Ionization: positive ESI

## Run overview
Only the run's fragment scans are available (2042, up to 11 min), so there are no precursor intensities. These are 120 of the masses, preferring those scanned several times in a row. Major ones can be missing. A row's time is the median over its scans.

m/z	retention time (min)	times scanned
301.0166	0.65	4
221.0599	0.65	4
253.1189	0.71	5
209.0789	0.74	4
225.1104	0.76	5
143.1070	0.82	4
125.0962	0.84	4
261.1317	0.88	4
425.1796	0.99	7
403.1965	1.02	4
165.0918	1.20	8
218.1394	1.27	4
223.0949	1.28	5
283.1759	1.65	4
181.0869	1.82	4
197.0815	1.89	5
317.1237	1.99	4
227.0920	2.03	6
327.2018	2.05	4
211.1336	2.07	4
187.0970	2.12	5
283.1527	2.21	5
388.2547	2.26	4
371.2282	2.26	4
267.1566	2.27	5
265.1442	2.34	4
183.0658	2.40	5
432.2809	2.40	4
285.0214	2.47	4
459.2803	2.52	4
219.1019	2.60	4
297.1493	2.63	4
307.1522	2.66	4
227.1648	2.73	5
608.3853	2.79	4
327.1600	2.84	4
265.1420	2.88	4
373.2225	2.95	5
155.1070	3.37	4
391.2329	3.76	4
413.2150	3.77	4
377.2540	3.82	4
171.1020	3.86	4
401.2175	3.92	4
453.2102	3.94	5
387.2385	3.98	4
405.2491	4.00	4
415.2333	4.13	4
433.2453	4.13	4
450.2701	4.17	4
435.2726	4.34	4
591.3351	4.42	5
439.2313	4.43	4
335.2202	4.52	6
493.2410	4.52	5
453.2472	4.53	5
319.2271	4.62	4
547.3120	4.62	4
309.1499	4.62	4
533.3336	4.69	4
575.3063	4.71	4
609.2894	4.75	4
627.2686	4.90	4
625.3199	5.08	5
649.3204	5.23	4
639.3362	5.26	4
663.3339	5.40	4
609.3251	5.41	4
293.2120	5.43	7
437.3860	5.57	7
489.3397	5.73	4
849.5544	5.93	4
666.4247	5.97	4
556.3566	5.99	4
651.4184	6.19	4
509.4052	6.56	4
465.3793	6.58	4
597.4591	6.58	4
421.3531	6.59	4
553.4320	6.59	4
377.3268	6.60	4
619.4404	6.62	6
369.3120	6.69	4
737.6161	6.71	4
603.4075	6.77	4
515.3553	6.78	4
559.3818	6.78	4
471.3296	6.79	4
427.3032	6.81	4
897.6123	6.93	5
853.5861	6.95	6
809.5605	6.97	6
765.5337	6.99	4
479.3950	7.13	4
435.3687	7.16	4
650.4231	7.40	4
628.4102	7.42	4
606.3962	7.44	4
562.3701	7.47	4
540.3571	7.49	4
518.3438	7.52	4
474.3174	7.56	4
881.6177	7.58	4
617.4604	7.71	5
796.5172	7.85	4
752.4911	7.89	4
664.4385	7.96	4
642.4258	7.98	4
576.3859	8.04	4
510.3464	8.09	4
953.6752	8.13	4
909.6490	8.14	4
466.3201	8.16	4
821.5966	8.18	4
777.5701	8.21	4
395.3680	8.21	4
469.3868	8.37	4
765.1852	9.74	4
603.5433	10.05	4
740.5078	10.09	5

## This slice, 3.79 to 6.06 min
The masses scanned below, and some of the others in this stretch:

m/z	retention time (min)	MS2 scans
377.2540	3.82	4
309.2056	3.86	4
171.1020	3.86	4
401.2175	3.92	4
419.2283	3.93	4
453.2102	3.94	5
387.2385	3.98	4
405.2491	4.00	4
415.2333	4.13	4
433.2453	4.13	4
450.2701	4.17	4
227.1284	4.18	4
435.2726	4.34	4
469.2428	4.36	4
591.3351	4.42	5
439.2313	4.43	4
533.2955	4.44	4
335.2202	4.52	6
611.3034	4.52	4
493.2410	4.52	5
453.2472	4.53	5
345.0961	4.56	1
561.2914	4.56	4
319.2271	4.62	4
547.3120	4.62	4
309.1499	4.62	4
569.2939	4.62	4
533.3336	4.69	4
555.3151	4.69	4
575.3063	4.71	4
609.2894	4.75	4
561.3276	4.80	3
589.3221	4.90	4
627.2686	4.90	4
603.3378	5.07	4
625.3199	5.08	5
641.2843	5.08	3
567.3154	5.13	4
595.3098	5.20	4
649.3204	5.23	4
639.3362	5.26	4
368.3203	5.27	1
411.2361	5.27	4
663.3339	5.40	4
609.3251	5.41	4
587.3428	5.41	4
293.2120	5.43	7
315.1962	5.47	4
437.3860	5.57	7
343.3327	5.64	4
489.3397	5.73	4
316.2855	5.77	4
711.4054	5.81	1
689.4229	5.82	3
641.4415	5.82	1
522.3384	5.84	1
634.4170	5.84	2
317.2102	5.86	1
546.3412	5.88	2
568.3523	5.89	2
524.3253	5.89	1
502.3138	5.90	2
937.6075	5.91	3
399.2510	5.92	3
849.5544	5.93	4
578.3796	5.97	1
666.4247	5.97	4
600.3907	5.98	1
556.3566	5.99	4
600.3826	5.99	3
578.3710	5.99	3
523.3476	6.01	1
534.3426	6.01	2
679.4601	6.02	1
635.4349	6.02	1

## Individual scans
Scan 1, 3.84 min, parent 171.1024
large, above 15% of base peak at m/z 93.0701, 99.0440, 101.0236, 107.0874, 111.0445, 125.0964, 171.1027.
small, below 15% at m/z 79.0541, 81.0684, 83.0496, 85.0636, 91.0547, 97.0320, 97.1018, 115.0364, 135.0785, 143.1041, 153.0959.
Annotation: Ion C9H15O3+, likely [M+H]+ of C9H14O3; structure open. This scan alone may not settle the call. (p = 0.89).
Peaks: 79.0541: C6H7+ loss of C3H8O3; 83.0496: C5H7O+ loss of C4H8O2; 91.0547: C7H7+; 93.0701: C7H9+ loss of C2H6O3; 97.1018: C7H13+ loss of C2H2O3; 99.0440: C5H7O2+ loss of C4H8O; 101.0236: C4H5O3+ loss of C5H10; 111.0445: C6H7O2+ loss of C3H8O; 125.0964: C8H13O+ loss of CH2O2; 171.1027: C9H15O3+ precursor

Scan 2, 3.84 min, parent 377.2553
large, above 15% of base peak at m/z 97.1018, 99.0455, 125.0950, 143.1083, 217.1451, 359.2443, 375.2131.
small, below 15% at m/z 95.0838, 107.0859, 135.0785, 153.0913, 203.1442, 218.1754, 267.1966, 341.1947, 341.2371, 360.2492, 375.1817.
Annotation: Tentative composition C19H37O7+. This scan alone may not settle the call.

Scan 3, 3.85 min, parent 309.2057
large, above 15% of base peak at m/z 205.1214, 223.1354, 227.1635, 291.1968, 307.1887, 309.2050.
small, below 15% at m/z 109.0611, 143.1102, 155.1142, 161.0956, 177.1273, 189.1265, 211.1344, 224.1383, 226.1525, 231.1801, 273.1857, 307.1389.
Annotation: Ion formula C18H29O4+; adduct and structure open.

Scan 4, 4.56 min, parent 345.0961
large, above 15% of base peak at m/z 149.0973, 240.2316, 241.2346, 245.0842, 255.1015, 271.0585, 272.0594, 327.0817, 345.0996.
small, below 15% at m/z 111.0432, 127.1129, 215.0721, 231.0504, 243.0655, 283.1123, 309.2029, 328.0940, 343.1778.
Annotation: Ion formula C18H17O7+; adduct and structure open. This scan alone may not settle the call.

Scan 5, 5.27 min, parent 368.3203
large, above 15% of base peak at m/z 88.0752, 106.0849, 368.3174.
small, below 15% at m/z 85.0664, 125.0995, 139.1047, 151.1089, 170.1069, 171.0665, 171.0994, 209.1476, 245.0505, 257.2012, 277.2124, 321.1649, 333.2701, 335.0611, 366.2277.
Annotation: Low-mass fragments fit 88.0752 C4H10NO+. No confident formula. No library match.

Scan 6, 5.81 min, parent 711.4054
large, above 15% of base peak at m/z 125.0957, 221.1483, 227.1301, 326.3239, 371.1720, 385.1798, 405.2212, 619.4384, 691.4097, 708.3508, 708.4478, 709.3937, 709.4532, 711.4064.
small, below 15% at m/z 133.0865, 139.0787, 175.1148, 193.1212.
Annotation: Tentative composition C39H60NaO10+. This ion alone may not settle the call.

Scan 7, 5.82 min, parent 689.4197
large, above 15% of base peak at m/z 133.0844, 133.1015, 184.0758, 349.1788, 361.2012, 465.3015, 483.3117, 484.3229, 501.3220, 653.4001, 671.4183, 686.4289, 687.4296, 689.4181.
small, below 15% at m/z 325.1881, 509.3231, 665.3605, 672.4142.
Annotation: Precursor loses 2 H2O to 653.4001. Low-mass fragments fit 133.1015 C10H13+. No confident formula. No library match.

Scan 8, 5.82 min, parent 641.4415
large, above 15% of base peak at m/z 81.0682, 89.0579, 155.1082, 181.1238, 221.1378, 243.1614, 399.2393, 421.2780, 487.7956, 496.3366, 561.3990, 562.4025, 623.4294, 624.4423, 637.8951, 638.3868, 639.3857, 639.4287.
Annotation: No confident formula. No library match.

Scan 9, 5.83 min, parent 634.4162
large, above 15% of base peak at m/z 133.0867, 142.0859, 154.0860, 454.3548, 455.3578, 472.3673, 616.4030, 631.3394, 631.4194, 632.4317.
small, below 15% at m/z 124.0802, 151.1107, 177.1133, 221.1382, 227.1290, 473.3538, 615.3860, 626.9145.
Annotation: Precursor loses C6H12O6 to 454.3548. Low-mass fragments fit 133.0867 C6H13O3+. No confident formula. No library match.

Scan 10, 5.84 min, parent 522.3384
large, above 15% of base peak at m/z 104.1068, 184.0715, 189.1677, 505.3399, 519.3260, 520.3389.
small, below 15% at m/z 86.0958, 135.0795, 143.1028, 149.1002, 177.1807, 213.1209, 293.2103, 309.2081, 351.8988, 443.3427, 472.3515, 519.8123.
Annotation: Low-mass fragments fit 104.1068 C5H14NO+. No confident formula. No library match.

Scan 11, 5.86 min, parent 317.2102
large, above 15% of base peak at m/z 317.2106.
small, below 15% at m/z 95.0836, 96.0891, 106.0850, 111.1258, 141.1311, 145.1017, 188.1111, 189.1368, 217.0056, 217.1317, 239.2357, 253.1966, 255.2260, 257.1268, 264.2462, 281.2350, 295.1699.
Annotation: Tentative composition C18H30NaO3+. This scan alone may not settle the call.

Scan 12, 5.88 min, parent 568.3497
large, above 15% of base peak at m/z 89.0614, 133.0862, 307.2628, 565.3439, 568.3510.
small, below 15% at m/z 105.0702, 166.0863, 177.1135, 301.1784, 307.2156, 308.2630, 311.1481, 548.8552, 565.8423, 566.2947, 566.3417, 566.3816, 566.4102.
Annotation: Low-mass fragments fit 133.0862 C6H13O3+, 105.0702 C8H9+. No confident formula. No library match.

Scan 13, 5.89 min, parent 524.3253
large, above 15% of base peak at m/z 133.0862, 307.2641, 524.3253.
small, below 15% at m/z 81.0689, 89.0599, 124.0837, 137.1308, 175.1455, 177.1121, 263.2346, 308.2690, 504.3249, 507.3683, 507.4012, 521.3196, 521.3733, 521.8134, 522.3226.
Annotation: Low-mass fragments fit 133.0862 C6H13O3+, 89.0599 C4H9O2+. No confident formula. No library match.

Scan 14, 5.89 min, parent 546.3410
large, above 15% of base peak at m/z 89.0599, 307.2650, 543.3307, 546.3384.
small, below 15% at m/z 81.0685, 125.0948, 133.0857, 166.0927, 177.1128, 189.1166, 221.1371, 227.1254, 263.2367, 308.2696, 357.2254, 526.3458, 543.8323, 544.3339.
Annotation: Low-mass fragments fit 89.0599 C4H9O2+. No confident formula. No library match.

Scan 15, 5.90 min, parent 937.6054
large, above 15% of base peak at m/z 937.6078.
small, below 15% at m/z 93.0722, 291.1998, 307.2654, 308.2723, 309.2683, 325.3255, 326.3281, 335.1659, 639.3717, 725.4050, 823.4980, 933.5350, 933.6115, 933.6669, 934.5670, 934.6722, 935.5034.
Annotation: No confident formula. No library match.

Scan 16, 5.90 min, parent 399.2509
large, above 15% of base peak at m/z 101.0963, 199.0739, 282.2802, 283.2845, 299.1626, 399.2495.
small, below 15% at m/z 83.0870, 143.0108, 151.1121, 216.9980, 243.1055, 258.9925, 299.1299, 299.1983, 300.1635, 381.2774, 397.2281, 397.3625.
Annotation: Tentative composition C18H40O7P+. (p = 0.86).
Peaks: 101.0963: C6H13O+; 143.0108: C2H8O5P+; 151.1121: C10H15O+; 199.0739: C6H16O5P+; 299.1626: C12H28O6P+; 299.1983: C13H32O5P+; 399.2495: C18H40O7P+ precursor

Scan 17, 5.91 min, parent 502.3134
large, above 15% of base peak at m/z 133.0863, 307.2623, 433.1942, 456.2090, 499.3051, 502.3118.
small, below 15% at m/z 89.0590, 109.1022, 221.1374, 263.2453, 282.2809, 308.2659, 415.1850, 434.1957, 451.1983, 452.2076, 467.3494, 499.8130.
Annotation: Low-mass fragments fit 133.0863 C6H13O3+, 109.1022 C8H13+. No confident formula. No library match.

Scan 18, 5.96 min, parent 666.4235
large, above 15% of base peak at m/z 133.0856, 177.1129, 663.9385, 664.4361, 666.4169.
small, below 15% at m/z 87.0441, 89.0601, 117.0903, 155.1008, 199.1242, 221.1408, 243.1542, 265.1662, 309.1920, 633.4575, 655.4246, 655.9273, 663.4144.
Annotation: Low-mass fragments fit 89.0601 C4H9O2+, 87.0441 C4H7O2+. No confident formula. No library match.

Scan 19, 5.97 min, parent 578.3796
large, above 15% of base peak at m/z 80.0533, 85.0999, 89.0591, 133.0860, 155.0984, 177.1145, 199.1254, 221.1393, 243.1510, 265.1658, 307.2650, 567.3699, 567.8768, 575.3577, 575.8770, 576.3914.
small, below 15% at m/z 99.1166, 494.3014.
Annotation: Low-mass fragments fit 99.1166 C7H15+. No confident formula. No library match.

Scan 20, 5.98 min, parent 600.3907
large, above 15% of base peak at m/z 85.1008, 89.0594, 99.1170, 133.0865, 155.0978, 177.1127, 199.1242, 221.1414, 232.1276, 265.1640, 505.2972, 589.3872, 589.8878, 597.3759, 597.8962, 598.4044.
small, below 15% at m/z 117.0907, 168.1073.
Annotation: Low-mass fragments fit 133.0865 C6H13O3+, 99.1170 C7H15+, 89.0594 C4H9O2+, 85.1008 C6H13+. No confident formula. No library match.

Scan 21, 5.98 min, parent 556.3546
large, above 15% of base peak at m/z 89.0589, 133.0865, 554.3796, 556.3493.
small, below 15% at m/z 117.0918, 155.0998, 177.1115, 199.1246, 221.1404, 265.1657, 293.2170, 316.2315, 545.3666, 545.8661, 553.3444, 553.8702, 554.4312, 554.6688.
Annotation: Low-mass fragments fit 133.0865 C6H13O3+, 117.0918 C6H13O2+. No confident formula. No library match.

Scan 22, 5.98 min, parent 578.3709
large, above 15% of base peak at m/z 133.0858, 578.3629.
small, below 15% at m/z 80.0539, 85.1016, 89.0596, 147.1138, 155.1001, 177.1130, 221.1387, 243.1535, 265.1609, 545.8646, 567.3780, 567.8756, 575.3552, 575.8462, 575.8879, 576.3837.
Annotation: Low-mass fragments fit 89.0596 C4H9O2+, 85.1016 C6H13+. No confident formula. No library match.

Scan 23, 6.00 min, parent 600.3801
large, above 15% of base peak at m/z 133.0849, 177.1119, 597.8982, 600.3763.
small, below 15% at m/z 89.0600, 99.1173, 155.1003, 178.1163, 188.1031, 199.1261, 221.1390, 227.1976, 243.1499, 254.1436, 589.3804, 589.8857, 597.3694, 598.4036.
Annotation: Low-mass fragments fit 99.1173 C7H15+, 89.0600 C4H9O2+. No confident formula. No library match.

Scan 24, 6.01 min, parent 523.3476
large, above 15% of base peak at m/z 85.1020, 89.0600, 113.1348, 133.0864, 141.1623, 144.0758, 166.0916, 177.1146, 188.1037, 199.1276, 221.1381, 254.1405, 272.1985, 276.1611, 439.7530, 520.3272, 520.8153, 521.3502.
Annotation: Tentative composition C26H51O10+.

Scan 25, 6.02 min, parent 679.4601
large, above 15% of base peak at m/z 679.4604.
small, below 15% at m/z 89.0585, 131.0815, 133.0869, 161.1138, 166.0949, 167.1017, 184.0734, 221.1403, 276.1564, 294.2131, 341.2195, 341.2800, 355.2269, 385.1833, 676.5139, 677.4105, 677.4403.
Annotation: Low-mass fragments fit 133.0869 C6H13O3+, 131.0815 C5H11N2O2+. No confident formula. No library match.

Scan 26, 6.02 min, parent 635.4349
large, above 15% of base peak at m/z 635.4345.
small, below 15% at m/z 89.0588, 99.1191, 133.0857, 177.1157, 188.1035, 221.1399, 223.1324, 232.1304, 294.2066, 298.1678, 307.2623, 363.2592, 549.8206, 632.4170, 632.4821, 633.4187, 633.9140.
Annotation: Tentative composition C31H64NaO11+. This ion alone may not settle the call.

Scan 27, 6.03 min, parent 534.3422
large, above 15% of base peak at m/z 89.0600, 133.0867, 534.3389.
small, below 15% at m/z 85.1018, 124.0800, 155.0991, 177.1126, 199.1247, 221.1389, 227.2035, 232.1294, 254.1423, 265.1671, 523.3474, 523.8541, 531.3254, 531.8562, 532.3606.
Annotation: Low-mass fragments fit 133.0867 C6H13O3+, 89.0600 C4H9O2+, 85.1018 C6H13+. No confident formula. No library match.

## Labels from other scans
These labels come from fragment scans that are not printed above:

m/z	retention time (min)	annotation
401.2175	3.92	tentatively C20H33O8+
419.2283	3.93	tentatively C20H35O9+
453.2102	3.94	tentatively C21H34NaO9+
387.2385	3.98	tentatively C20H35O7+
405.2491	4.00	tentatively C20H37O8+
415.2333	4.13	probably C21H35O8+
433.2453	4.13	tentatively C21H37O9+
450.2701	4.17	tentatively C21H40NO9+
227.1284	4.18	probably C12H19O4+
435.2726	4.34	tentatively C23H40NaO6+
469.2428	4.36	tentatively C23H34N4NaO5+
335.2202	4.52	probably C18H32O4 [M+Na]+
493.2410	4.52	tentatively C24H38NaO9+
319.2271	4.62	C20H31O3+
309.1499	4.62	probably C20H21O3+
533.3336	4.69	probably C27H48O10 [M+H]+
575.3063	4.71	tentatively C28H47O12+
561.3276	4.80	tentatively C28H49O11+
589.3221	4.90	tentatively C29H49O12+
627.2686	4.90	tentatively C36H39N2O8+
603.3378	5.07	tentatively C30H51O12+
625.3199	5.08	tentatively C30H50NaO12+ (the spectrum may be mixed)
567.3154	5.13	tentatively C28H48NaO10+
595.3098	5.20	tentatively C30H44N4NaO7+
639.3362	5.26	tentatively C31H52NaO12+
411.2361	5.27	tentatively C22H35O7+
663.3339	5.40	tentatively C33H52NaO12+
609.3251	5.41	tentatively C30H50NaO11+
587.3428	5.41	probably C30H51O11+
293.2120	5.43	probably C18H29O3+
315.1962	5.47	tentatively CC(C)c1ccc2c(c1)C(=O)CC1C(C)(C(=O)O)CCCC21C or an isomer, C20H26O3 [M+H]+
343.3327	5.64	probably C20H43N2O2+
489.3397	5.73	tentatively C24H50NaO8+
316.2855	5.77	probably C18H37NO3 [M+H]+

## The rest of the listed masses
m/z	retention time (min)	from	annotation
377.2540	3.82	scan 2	tentatively C19H37O7+
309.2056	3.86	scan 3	probably C18H29O4+
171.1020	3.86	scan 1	probably C9H14O3 [M+H]+
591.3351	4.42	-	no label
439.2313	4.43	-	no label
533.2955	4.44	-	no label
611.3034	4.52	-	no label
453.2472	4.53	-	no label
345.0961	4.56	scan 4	probably C18H17O7+
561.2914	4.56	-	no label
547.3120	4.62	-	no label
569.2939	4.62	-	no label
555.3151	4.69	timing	probably [M+Na]+ of the molecule that gives 533.3336 (C27H48O10)
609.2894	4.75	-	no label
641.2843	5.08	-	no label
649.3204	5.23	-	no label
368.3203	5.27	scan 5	no label
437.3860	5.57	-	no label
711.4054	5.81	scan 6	tentatively C39H60NaO10+
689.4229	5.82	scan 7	no label
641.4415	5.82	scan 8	no label
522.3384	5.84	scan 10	no label
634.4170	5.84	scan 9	no label
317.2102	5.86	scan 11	tentatively C18H30NaO3+
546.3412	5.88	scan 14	no label
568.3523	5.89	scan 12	no label
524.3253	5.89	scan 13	no label
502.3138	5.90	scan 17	no label
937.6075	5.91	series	probably a PEG-type polymer or detergent, one of a series with steps of C2H4O
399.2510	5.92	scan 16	tentatively C18H40O7P+
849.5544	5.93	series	probably a PEG-type polymer or detergent, one of a series with steps of C2H4O
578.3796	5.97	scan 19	no label
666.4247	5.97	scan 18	no label
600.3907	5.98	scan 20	no label
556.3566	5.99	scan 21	no label
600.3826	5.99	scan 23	no label
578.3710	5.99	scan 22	no label
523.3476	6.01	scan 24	tentatively C26H51O10+
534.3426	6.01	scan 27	no label
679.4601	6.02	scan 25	no label
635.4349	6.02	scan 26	tentatively C31H64NaO11+

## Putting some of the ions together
- At 4.69 min, 2 masses probably come from one molecule, C27H48O10: 533.3336 [M+H]+ and 555.3151 [M+Na]+.